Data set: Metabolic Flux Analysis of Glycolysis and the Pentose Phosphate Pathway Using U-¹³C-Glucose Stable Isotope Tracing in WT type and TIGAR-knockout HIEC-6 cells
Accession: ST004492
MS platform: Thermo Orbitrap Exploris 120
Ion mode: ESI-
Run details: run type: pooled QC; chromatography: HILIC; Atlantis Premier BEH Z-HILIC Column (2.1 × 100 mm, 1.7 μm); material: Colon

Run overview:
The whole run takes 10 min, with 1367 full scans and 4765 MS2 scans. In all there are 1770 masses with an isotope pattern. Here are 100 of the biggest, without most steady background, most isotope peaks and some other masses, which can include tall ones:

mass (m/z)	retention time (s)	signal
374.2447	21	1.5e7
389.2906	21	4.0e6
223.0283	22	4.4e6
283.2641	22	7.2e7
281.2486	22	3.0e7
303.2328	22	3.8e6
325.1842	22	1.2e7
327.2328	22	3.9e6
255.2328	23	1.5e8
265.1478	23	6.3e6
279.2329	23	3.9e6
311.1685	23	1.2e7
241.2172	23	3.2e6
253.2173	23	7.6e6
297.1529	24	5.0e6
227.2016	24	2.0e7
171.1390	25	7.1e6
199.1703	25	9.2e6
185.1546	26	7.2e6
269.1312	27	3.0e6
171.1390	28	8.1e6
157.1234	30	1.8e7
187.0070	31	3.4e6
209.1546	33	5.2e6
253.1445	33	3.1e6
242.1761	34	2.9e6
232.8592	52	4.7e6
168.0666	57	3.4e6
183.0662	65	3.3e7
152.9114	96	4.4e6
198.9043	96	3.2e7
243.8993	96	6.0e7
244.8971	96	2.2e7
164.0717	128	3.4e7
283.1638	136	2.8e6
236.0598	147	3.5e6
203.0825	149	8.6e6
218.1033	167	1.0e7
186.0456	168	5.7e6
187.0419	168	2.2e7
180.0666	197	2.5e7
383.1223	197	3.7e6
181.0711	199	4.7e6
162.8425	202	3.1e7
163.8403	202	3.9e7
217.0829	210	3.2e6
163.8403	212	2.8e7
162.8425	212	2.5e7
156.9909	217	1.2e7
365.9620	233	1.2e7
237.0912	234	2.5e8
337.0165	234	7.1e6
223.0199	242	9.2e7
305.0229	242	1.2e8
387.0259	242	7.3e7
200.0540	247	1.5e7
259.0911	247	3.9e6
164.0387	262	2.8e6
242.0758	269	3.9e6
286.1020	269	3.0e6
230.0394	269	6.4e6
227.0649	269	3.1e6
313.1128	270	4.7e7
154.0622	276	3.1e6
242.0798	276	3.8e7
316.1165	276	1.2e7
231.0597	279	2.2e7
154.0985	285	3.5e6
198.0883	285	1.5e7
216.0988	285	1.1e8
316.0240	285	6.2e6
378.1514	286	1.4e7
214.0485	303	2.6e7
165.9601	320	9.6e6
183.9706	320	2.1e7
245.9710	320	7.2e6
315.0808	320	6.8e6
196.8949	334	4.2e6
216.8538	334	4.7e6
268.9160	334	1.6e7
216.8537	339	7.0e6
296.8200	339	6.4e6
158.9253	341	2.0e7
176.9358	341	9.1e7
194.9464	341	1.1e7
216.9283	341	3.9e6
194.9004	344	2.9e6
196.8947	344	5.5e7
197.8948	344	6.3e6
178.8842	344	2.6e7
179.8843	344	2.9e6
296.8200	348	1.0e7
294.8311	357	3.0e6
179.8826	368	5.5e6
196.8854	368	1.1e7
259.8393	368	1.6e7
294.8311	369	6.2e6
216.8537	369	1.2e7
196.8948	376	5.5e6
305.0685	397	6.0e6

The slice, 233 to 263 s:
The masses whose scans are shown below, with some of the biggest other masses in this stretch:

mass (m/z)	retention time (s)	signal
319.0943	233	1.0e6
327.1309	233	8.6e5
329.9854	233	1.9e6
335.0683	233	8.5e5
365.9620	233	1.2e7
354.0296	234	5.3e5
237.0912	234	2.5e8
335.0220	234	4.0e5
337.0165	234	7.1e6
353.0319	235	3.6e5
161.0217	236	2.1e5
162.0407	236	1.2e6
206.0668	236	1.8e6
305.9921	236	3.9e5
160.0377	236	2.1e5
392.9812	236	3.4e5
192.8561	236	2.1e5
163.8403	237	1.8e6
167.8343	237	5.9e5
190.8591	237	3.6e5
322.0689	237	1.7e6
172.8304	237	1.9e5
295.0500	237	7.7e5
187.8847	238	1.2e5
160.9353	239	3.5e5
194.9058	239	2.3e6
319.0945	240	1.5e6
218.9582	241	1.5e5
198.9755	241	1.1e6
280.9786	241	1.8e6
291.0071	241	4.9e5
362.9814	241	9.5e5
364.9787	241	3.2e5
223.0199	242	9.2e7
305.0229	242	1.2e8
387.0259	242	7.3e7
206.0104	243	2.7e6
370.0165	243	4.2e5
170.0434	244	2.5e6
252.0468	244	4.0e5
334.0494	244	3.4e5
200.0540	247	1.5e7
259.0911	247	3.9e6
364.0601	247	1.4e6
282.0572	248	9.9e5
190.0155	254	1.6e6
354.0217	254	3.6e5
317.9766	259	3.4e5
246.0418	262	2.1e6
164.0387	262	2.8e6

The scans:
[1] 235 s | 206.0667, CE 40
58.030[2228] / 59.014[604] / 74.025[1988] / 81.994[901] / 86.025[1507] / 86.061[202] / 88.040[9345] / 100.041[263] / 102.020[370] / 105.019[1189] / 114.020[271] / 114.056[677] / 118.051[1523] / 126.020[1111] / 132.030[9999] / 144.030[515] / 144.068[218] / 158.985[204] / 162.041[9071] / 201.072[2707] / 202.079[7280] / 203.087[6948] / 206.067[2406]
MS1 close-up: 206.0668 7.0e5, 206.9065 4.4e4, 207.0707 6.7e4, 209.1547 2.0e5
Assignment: The ion is C7H12NO6-. Confidence 1.00. Likely class: Carboxylic acids and derivatives.
Fragment ions: 58.030 = C2H4NO- (loss of C5H8O5); 59.014 = C2H3O2- (loss of C5H9NO4); 74.025 = C2H4NO2- (loss of C5H8O4); 81.994 = C3NO2-; 86.025 = C3H4NO2- (loss of C4H8O4); 88.040 = C3H6NO2- (loss of C4H6O4); 105.019 = C3H5O4- (loss of C4H7NO2); 114.056 = C5H8NO2- (loss of C2H4O4); 118.051 = C4H8NO3- (loss of C3H4O3); 126.020 = C5H4NO3-; 132.030 = C4H6NO4- (loss of C3H6O2); 144.030 = C5H6NO4- (loss of C2H6O2); 162.041 = C5H8NO5- (loss of C2H4O); 206.067 = precursor

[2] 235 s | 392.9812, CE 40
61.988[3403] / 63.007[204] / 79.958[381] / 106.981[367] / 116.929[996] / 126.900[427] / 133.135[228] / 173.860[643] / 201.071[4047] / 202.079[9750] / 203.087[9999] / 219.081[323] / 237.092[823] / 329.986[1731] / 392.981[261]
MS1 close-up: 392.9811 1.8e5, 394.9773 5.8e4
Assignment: Formula candidates: C19H16BrCl2- 0.16.

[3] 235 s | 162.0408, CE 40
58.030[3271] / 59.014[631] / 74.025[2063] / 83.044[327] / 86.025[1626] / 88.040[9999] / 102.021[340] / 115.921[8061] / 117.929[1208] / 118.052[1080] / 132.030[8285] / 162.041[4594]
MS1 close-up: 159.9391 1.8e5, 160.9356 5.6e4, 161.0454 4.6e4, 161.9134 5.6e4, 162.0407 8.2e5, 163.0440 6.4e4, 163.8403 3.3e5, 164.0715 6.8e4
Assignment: Elutes with scan 1, which has this ion among its fragments, so it may be a piece broken off in the ion source. Without that clue: Likely formula C5H9NO5 ([M-H]-, ion C5H8NO5-). Confidence 0.96. Likely class: Carboxylic acids and derivatives.
Possible structures for C5H9NO5 [M-H]- (probability): 2-(2,3-dihydroxypropanoylamino)acetic acid, O=C(O)CNC(=O)C(O)CO (in silico): 20%; not listed: 80%
Fragment ions: 58.030 = C2H4NO- (loss of C3H4O4); 59.014 = C2H3O2- (loss of C3H5NO3); 74.025 = C2H4NO2- (loss of C3H4O3); 86.025 = C3H4NO2- (loss of C2H4O3); 88.040 = C3H6NO2- (loss of C2H2O3); 118.052 = C4H8NO3- (loss of CO2); 132.030 = C4H6NO4- (loss of CH2O); 162.041 = precursor

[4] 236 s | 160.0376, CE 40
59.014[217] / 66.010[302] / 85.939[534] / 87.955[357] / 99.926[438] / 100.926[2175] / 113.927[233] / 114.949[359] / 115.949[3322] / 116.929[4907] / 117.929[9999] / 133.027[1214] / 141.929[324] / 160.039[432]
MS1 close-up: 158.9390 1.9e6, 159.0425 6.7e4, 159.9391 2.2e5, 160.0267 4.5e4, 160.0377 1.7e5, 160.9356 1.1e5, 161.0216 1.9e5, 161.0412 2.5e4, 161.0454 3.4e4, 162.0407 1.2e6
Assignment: Tentative composition C5H2N7-. Some main peaks are unassigned, so the spectrum may be mixed. The spectrum may be mixed.

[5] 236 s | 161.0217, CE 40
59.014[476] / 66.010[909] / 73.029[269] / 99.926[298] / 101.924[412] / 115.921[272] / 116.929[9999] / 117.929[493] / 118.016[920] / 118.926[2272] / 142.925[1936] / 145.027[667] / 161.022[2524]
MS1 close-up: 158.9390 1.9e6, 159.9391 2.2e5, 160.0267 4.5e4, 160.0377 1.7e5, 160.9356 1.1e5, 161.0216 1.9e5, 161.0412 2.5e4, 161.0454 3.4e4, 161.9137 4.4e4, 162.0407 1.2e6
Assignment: Tentative composition C5HN6O-. A better scan would help confirm this. Some main peaks are unassigned, so the spectrum may be mixed.

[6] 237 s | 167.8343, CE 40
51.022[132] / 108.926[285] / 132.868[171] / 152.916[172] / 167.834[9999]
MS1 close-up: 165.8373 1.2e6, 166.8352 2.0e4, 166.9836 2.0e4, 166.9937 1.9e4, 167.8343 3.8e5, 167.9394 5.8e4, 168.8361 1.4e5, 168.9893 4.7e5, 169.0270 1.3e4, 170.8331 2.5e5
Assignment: Reads as inorganic or metal-containing ion. Confidence 0.65.

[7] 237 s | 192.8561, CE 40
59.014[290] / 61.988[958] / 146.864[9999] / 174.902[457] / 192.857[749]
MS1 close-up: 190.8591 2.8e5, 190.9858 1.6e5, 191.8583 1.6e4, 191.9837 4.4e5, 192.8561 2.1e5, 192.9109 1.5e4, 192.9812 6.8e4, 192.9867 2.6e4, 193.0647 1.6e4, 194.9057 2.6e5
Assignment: Reads as inorganic or metal-containing ion. Confidence 0.80.

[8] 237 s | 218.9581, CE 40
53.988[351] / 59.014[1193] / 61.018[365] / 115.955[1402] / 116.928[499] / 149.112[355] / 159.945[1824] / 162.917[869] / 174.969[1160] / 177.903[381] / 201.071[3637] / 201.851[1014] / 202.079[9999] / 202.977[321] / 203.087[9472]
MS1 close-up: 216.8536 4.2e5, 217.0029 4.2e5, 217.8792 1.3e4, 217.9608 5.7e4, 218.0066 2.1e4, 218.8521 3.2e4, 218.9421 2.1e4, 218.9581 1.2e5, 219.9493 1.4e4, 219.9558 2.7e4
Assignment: Mass differences fit CO2 to 174.969.

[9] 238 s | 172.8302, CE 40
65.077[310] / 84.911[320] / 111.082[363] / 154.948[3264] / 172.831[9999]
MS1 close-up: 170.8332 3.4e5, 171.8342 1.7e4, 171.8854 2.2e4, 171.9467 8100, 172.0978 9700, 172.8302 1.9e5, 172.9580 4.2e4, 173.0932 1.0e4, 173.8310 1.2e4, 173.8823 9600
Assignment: Reads as inorganic or metal-containing ion. Confidence 0.65.

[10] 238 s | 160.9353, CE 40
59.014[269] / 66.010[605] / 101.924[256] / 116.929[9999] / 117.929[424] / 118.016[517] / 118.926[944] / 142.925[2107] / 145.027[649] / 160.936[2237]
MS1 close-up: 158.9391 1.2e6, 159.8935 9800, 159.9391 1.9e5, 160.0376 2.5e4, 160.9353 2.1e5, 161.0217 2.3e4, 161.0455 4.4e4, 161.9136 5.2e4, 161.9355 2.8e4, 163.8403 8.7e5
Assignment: Reads as inorganic or metal-containing ion. Confidence 0.80.

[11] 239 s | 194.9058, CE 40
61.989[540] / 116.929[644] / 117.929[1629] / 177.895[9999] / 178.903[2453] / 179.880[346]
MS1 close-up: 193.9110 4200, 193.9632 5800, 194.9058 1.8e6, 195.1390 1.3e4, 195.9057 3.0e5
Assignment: Reads as inorganic or metal-containing ion. Confidence 0.80.

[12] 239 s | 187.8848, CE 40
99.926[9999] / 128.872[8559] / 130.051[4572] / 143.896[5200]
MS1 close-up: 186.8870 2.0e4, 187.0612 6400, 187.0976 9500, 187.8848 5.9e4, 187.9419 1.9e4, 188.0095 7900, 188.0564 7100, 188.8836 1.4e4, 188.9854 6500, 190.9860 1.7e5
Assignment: Reads as inorganic or metal-containing ion. Confidence 0.65.

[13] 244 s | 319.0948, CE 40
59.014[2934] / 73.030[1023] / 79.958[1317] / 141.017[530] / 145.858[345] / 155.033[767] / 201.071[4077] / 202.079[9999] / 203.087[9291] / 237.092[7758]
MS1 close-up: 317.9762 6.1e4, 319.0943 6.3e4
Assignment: Unassigned.

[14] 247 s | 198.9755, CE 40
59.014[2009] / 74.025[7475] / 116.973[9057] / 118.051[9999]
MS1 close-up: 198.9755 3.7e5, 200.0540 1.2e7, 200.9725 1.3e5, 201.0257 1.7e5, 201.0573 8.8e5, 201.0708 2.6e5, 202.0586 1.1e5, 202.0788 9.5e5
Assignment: Likely salt cluster ion: C4H6O4ClNa2-. Confidence 0.95.

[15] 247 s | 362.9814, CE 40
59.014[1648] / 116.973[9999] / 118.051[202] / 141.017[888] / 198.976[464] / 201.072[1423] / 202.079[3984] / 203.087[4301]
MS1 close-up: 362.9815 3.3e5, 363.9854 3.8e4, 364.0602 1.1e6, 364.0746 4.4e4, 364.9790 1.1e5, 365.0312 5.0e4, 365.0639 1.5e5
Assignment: Likely salt cluster ion: C8H12O8ClNa4-. Confidence 0.79.

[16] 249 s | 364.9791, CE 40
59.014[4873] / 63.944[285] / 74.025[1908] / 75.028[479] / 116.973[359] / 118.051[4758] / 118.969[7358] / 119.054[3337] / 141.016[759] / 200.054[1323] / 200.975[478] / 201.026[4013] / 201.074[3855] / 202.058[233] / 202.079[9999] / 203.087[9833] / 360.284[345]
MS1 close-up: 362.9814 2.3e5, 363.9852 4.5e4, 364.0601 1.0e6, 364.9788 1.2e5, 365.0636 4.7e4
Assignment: Not annotated.

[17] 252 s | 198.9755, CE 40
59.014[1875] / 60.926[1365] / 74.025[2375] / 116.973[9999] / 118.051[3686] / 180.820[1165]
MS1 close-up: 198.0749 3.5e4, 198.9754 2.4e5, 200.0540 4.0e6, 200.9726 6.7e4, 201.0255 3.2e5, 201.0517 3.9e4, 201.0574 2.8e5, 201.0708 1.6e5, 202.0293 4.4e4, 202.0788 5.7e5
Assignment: Likely salt cluster ion: C4H6O4ClNa2-. Confidence 0.95.

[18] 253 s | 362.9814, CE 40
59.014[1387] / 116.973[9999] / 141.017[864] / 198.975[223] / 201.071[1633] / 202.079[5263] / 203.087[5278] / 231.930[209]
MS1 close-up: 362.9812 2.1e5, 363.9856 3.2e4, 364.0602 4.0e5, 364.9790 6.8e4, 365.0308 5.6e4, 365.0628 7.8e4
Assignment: Likely salt cluster ion: C8H12O8ClNa4-. Confidence 0.79.

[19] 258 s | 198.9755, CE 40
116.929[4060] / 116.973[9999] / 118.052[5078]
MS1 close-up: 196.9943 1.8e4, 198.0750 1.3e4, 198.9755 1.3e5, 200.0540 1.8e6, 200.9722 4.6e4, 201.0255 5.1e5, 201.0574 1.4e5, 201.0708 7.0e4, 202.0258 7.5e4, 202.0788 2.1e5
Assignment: Likely salt cluster ion: C4H6O4ClNa2-. A better scan would help confirm this. Confidence 0.93.

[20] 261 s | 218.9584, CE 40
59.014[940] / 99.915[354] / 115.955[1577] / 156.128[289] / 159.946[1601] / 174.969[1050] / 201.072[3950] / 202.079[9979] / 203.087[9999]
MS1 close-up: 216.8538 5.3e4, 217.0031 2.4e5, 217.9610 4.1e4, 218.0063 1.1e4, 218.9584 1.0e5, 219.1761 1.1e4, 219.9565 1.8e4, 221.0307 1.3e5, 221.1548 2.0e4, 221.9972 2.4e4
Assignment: Mass differences fit CO2 to 174.969.

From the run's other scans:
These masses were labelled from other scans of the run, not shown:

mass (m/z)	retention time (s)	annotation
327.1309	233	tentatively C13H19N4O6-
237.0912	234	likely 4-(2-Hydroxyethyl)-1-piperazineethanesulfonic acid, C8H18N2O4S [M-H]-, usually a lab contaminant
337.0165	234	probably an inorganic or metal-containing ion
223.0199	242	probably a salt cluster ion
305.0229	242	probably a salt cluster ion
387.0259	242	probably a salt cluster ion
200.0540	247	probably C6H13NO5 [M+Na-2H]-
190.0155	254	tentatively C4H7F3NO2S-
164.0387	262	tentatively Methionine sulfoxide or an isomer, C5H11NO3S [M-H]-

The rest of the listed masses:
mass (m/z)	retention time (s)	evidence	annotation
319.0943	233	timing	probably [M-H+CH3COONa]- of the molecule that gives 237.0912 (C8H18N2O4S), usually a lab contaminant
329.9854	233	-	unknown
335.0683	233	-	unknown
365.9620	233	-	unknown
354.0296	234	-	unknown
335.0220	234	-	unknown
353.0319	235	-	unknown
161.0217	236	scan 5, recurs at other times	tentatively C5HN6O- (the spectrum may be mixed) (perhaps background, or a peak's tail)
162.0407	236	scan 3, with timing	C5H8NO5-, probably an in-source fragment of the molecule that gives 206.0668 (C7H12NO6-)
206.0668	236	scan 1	C7H12NO6-
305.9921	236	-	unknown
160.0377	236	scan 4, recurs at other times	tentatively C5H2N7- (the spectrum may be mixed) (perhaps background, or a peak's tail)
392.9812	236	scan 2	unknown
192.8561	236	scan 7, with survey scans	probably an isotope peak of 190.8591
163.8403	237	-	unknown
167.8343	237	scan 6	probably an inorganic or metal-containing ion
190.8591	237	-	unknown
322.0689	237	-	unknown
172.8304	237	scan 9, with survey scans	probably an isotope peak of 170.8331
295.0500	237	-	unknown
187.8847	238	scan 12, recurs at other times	probably an inorganic or metal-containing ion (perhaps background, or a peak's tail)
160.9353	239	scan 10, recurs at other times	probably an inorganic or metal-containing ion (perhaps background, or a peak's tail)
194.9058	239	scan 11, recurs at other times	probably an inorganic or metal-containing ion (perhaps background, or a peak's tail)
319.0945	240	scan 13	unknown
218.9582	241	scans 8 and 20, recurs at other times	unknown (perhaps background, or a peak's tail)
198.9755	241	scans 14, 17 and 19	probably a salt cluster ion
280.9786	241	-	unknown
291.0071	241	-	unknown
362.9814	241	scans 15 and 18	probably a salt cluster ion
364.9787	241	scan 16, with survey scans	probably an isotope peak of 362.9814
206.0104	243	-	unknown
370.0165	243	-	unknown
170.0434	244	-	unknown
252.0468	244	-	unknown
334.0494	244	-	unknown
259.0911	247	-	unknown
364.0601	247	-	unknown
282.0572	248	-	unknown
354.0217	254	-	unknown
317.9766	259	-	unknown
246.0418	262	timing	probably [M-H+CH3COONa]- of the molecule that gives 164.0387 (tentatively Methionine sulfoxide or an isomer)

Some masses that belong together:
- At 234 s, 2 masses probably come from one molecule, likely 4-(2-Hydroxyethyl)-1-piperazineethanesulfonic acid (C8H18N2O4S), usually a lab contaminant: 237.0912 [M-H]- and 319.0943 [M-H+CH3COONa]-.
- At 262 s, 2 masses probably come from one molecule, tentatively Methionine sulfoxide or an isomer (C5H11NO3S): 164.0387 [M-H]- and 246.0418 [M-H+CH3COONa]-.